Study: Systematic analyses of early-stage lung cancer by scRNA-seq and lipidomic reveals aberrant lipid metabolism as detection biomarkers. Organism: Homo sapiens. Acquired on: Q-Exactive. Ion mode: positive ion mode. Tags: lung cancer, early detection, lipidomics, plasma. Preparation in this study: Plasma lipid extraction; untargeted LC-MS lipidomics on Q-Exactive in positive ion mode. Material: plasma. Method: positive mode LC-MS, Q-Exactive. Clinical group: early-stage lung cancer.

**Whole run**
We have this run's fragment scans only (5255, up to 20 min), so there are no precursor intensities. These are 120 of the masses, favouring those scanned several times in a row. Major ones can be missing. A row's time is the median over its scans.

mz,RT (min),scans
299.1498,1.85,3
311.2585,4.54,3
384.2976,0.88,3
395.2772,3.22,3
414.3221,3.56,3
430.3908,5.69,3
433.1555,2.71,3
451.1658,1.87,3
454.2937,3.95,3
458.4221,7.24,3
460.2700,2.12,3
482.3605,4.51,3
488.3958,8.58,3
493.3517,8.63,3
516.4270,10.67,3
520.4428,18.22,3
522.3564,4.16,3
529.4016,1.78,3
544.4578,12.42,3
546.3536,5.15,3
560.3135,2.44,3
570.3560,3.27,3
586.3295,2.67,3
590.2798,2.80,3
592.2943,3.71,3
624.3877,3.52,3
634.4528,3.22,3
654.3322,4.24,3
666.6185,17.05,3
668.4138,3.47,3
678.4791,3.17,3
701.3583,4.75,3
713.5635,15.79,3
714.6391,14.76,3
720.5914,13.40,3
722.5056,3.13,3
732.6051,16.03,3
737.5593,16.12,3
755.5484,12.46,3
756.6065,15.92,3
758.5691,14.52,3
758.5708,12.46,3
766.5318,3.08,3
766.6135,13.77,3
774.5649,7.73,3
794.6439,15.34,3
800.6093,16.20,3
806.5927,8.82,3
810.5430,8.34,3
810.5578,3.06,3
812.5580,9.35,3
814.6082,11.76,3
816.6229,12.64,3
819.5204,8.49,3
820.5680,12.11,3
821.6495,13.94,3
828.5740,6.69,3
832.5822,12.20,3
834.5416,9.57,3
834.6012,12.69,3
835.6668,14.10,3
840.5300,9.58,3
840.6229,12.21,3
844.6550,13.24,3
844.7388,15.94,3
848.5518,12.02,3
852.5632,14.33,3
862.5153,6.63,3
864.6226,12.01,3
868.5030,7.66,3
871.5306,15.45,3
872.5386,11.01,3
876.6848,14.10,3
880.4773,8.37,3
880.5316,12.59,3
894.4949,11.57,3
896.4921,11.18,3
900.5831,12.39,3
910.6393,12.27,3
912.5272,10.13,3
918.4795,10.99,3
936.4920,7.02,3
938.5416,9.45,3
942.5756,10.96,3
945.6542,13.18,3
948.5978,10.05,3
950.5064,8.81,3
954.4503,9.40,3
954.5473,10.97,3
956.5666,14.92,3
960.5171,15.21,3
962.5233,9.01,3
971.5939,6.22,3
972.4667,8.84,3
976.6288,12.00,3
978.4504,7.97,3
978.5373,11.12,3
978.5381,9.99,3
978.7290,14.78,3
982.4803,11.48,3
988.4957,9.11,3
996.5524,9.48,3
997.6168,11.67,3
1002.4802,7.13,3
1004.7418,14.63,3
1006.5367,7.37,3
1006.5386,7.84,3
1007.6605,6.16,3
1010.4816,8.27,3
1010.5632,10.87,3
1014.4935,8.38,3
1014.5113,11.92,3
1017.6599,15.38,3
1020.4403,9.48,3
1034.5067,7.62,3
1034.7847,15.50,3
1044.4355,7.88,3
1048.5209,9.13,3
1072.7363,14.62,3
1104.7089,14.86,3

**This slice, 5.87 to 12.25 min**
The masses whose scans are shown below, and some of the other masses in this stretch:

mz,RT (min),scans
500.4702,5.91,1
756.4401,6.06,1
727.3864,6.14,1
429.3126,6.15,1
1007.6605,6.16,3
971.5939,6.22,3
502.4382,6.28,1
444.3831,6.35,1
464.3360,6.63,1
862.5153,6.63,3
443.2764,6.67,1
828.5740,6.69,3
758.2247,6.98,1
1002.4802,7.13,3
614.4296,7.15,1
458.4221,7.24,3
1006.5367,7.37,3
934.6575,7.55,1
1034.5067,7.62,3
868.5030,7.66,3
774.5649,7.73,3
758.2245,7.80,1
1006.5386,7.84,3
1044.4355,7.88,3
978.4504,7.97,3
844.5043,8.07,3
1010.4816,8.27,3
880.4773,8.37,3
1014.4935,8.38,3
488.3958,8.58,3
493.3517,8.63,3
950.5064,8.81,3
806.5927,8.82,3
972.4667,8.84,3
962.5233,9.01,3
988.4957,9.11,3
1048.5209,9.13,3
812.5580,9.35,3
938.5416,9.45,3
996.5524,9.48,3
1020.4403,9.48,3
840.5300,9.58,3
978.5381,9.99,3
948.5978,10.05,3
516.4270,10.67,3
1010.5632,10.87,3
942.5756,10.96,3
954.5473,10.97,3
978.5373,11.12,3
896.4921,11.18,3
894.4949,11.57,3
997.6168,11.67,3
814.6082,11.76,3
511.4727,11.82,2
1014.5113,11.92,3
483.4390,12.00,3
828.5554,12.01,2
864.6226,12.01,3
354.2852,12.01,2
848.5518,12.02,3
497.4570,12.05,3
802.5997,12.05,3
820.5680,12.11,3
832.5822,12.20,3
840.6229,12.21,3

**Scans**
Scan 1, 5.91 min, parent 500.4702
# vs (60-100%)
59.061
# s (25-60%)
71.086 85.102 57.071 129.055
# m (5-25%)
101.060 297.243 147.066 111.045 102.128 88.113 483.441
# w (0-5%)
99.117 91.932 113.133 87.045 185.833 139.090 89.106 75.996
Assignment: Ion C30H62NO4+, likely [M+NH4]+ of C30H58O4; structure open. Estimated probability 0.91.
Peak assignments:
- 57.071 C4H9+
- 71.086 C5H11+
- 85.102 C6H13+
- 99.117 C7H15+
- 101.060 C5H9O2+
- 111.045 C6H7O2+
- 113.133 C8H17+
- 129.055 C6H9O3+
- 147.066 C6H11O4+
Chance of each structure for C30H58O4 [M+NH4]+:
- bis(10-methylundecyl) hexanedioate, CC(C)CCCCCCCCCOC(=O)CCCCC(=O)OCCCCCCCCCC(C)C (0.13)
- didodecyl hexanedioate, CCCCCCCCCCCCOC(=O)CCCCC(=O)OCCCCCCCCCCCC (0.10)
- bis(2-butyloctyl) hexanedioate, CCCCCCC(CCCC)COC(=O)CCCCC(=O)OCC(CCCC)CCCCCC (0.04)
- bis(2-ethyldecyl) hexanedioate, CCCCCCCCC(CC)COC(=O)CCCCC(=O)OCC(CC)CCCCCCCC (0.03)
- not listed (0.70)

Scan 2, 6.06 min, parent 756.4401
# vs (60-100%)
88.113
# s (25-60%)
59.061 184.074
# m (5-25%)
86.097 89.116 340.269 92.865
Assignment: Small ions: 88.113 C5H14N+, 86.097 C5H12N+, 59.061 C2H7N2+.

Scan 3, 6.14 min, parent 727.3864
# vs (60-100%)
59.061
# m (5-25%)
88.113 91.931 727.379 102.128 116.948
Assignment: Small ions: 102.128 C6H16N+, 88.113 C5H14N+, 59.061 C2H7N2+.

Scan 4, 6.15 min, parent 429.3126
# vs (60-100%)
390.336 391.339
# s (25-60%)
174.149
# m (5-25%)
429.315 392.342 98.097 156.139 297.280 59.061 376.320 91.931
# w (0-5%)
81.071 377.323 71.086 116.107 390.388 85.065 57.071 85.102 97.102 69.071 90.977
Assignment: Small ions: 98.097 C6H12N+, 59.061 C2H7N2+.

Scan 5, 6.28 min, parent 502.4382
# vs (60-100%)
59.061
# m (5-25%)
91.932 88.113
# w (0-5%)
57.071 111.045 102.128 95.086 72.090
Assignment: Tentative formulas, best first: C31H56N3O2+ 0.50. Top candidate: [M+H]+ of C31H55N3O2. Under C31H56N3O2+: fragment formulas: 88.113 C5H14N+, 59.061 C2H7N2+.

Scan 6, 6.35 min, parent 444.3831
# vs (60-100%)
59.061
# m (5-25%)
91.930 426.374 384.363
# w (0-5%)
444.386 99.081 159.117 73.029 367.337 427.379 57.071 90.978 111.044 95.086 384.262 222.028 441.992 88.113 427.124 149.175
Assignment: Losses from the precursor: H2O to 426.374. Small ions: 59.061 C2H7N2+.

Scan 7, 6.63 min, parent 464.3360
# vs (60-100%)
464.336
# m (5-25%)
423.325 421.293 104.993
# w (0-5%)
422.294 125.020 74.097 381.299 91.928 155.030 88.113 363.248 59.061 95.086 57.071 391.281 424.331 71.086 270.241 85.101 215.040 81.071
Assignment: Small ions: 95.086 C7H11+, 88.113 C5H14N+, 85.101 C6H13+, 81.071 C6H9+, 74.097 C4H12N+, 71.086 C5H11+, 59.061 C2H7N2+, 57.071 C4H9+.

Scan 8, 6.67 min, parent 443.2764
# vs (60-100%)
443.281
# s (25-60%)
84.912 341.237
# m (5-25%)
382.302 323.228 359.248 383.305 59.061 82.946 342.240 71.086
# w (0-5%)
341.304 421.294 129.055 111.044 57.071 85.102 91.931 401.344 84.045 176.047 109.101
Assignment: Small ions: 109.101 C8H13+, 85.102 C6H13+, 84.045 C4H6NO+, 71.086 C5H11+, 59.061 C2H7N2+, 57.071 C4H9+.

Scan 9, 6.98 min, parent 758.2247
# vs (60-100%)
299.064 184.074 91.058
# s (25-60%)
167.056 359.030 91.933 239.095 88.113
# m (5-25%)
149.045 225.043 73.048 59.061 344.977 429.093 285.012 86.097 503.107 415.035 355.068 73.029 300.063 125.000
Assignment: Reads as siloxane background ion. Estimated probability 0.95.

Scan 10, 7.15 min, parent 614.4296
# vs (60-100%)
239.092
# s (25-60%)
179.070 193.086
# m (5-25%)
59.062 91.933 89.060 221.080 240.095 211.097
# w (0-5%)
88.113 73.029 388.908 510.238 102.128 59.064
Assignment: Small ions: 89.060 C4H9O2+, 59.062 C2H7N2+. Possible markers: 89.060 (polyethylene glycol unit).

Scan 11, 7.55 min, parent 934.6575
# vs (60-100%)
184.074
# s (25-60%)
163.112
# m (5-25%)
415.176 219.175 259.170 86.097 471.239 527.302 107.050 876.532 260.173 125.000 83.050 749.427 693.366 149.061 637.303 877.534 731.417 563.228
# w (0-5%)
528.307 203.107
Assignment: Small ions: 86.097 C5H12N+, 83.050 C5H7O+.

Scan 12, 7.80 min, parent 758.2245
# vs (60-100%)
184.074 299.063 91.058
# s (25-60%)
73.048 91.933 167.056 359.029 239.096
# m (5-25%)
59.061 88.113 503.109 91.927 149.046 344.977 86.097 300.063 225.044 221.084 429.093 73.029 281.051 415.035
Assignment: Reads as siloxane background ion. Estimated probability 0.95.

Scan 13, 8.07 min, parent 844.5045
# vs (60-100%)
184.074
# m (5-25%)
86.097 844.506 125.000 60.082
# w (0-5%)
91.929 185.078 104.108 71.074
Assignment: Small ions: 86.097 C5H12N+, 60.082 C3H10N+.

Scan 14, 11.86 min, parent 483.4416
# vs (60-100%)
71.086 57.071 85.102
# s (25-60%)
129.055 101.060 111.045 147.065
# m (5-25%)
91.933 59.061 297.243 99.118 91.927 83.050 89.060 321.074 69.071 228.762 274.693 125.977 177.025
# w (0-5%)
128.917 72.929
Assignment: Ion C30H59O4+, likely [M+H]+ of C30H58O4; structure open. Estimated probability 0.97.
Peak assignments:
- 57.071 C4H9+
- 69.071 C5H9+
- 71.086 C5H11+
- 83.050 C5H7O+
- 85.102 C6H13+
- 99.118 C7H15+
- 101.060 C5H9O2+
- 111.045 C6H7O2+
- 129.055 C6H9O3+
- 297.243 C18H33O3+
Chance of each structure for C30H58O4 [M+H]+:
- bis(10-methylundecyl) hexanedioate, CC(C)CCCCCCCCCOC(=O)CCCCC(=O)OCCCCCCCCCC(C)C (0.24)
- didodecyl hexanedioate, CCCCCCCCCCCCOC(=O)CCCCC(=O)OCCCCCCCCCCCC (0.09)
- bis(2-ethyldecyl) hexanedioate, CCCCCCCCC(CC)COC(=O)CCCCC(=O)OCC(CC)CCCCCCCC (0.05)
- bis(2-butyloctyl) hexanedioate, CCCCCCC(CCCC)COC(=O)CCCCC(=O)OCC(CCCC)CCCCCC (0.04)
- not listed (0.58)

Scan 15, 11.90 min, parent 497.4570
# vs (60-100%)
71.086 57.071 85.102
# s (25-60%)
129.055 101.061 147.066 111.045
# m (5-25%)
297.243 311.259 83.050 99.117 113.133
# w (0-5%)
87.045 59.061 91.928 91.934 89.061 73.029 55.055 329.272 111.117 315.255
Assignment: The ion is C31H61O4+. Estimated probability 0.99.
Peak assignments:
- 57.071 C4H9+
- 71.086 C5H11+
- 83.050 C5H7O+
- 85.102 C6H13+
- 87.045 C4H7O2+
- 99.117 C7H15+
- 101.061 C5H9O2+
- 111.045 C6H7O2+
- 113.133 C8H17+
- 129.055 C6H9O3+
- 147.066 C6H11O4+
- 297.243 C18H33O3+
- 311.259 C19H35O3+

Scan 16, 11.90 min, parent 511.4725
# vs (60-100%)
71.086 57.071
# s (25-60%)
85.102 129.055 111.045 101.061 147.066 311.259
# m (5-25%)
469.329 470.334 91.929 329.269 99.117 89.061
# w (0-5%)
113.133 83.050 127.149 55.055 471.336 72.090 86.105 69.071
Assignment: The ion is C32H63O4+. Estimated probability 0.99.
Peak assignments:
- 57.071 C4H9+
- 71.086 C5H11+
- 85.102 C6H13+
- 99.117 C7H15+
- 101.061 C5H9O2+
- 111.045 C6H7O2+
- 129.055 C6H9O3+
- 147.066 C6H11O4+
- 311.259 C19H35O3+

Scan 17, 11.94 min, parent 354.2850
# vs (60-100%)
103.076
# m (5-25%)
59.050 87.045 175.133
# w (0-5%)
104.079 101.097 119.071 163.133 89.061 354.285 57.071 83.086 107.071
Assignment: Ion C17H40NO6+, likely [M+NH4]+ of C17H36O6; structure open. Estimated probability 0.95.
Peak assignments:
- 59.050 C3H7O+
- 87.045 C4H7O2+
- 103.076 C5H11O2+
- 175.133 C9H19O3+
- 354.285 C17H40NO6+ precursor
Chance of each structure for C17H36O6 [M+NH4]+:
- CCCCOCCOCCOCOCCOCCOCCCC (0.42)
- not listed (0.58)

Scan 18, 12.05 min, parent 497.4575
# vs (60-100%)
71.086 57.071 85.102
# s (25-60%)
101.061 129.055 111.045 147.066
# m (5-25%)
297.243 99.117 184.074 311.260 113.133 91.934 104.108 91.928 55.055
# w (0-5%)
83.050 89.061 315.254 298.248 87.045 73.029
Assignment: The ion is C31H61O4+. Estimated probability 0.99.
Peak assignments:
- 55.055 C4H7+
- 57.071 C4H9+
- 71.086 C5H11+
- 83.050 C5H7O+
- 85.102 C6H13+
- 99.117 C7H15+
- 101.061 C5H9O2+
- 111.045 C6H7O2+
- 113.133 C8H17+
- 129.055 C6H9O3+
- 147.066 C6H11O4+
- 297.243 C18H33O3+
- 311.260 C19H35O3+

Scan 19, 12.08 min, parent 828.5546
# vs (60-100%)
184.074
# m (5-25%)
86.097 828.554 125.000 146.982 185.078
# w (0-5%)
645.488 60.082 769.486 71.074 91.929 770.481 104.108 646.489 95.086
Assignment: The ion is C46H80NNaO8P+. This ion alone may not settle the call. Estimated probability 0.98.
Peak assignments:
- 86.097 C5H12N+
- 146.982 C2H5NaO4P+
- 828.554 C46H80NNaO8P+ precursor

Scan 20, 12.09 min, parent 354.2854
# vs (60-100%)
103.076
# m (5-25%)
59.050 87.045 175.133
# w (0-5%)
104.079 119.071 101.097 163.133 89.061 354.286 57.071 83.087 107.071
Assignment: Ion C17H40NO6+, likely [M+NH4]+ of C17H36O6; structure open. Estimated probability 0.95.
Peak assignments:
- 59.050 C3H7O+
- 87.045 C4H7O2+
- 103.076 C5H11O2+
- 175.133 C9H19O3+
- 354.286 C17H40NO6+ precursor
Chance of each structure for C17H36O6 [M+NH4]+:
- CCCCOCCOCCOCOCCOCCOCCCC (0.42)
- not listed (0.58)

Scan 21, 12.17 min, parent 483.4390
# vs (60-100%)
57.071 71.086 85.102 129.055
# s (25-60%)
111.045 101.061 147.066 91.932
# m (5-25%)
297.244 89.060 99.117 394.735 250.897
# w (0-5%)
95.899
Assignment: Ion C30H59O4+, likely [M+H]+ of C30H58O4; structure open. Estimated probability 0.98. Likely class: Fatty Acyls.
Peak assignments:
- 57.071 C4H9+
- 71.086 C5H11+
- 85.102 C6H13+
- 99.117 C7H15+
- 101.061 C5H9O2+
- 111.045 C6H7O2+
- 129.055 C6H9O3+
- 147.066 C6H11O4+
- 297.244 C18H33O3+
Chance of each structure for C30H58O4 [M+H]+:
- bis(10-methylundecyl) hexanedioate, CC(C)CCCCCCCCCOC(=O)CCCCC(=O)OCCCCCCCCCC(C)C (0.24)
- didodecyl hexanedioate, CCCCCCCCCCCCOC(=O)CCCCC(=O)OCCCCCCCCCCCC (0.09)
- bis(2-ethyldecyl) hexanedioate, CCCCCCCCC(CC)COC(=O)CCCCC(=O)OCC(CC)CCCCCCCC (0.05)
- bis(2-butyloctyl) hexanedioate, CCCCCCC(CCCC)COC(=O)CCCCC(=O)OCC(CCCC)CCCCCC (0.04)
- not listed (0.58)

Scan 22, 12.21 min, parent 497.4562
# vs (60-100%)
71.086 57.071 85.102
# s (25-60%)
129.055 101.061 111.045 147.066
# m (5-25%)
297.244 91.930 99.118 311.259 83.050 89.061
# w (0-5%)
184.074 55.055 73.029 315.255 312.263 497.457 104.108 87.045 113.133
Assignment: The ion is C31H61O4+. Estimated probability 0.99.
Peak assignments:
- 55.055 C4H7+
- 57.071 C4H9+
- 71.086 C5H11+
- 83.050 C5H7O+
- 85.102 C6H13+
- 99.118 C7H15+
- 101.061 C5H9O2+
- 111.045 C6H7O2+
- 129.055 C6H9O3+
- 147.066 C6H11O4+
- 297.244 C18H33O3+
- 311.259 C19H35O3+
- 497.457 C31H61O4+ precursor

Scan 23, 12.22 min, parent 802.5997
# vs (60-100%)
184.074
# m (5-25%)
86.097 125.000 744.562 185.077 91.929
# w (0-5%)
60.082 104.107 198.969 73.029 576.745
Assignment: [M+H]+ of PC 36:2;O, C44H84NO9P. Estimated probability 0.93.
Peak assignments:
- 60.082 C3H10N+
- 86.097 C5H12N+
- 125.000 C2H6O4P+
- 744.562 C41H79NO8P+ (C3H6O lost)

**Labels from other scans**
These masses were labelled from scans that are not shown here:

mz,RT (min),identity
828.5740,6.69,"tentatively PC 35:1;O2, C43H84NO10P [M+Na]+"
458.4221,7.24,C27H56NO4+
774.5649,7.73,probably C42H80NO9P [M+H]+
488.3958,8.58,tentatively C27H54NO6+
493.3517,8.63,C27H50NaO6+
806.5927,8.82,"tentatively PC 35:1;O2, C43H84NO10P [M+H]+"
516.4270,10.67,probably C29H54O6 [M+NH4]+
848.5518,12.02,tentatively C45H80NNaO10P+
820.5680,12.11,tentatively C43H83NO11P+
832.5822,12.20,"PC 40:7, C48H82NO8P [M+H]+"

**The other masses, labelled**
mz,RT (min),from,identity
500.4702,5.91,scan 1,probably C30H58O4 [M+NH4]+
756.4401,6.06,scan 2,unlabelled
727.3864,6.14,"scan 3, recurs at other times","unlabelled (perhaps background, or a peak's tail)"
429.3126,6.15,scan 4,unlabelled
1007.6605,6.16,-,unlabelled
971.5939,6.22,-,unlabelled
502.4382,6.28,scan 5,unlabelled
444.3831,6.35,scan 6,unlabelled
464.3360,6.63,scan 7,unlabelled
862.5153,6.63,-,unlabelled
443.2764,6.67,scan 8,unlabelled
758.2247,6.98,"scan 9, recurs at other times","probably a siloxane background ion (perhaps background, or a peak's tail)"
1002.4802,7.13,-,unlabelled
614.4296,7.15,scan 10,unlabelled
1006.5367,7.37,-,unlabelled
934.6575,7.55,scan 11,unlabelled
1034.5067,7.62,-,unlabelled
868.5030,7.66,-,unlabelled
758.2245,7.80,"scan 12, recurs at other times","probably a siloxane background ion (perhaps background, or a peak's tail)"
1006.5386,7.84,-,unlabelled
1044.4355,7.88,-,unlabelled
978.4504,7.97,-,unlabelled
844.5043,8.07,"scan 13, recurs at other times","unlabelled (perhaps background, or a peak's tail)"
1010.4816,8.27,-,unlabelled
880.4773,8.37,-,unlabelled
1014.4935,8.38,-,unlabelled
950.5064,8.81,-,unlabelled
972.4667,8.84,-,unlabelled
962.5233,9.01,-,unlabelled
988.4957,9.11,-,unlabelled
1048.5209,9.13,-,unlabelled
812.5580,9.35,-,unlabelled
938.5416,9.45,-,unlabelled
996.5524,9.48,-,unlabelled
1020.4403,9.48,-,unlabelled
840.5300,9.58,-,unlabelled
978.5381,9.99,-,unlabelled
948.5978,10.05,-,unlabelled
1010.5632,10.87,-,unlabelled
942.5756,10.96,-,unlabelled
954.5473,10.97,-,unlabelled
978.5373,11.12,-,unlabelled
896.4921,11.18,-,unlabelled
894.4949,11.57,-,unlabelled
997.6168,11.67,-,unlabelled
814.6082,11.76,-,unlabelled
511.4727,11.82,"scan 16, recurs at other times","C32H63O4+ (perhaps background, or a peak's tail)"
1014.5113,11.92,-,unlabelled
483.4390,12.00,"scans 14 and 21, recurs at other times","probably C30H58O4 [M+H]+ (perhaps background, or a peak's tail)"
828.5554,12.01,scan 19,probably C46H80NNaO8P+
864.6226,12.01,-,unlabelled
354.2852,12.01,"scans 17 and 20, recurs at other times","probably C17H36O6 [M+NH4]+ (perhaps background, or a peak's tail)"
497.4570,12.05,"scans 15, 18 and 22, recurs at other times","C31H61O4+ (perhaps background, or a peak's tail)"
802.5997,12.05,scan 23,"PC 36:2;O, C44H84NO9P [M+H]+"
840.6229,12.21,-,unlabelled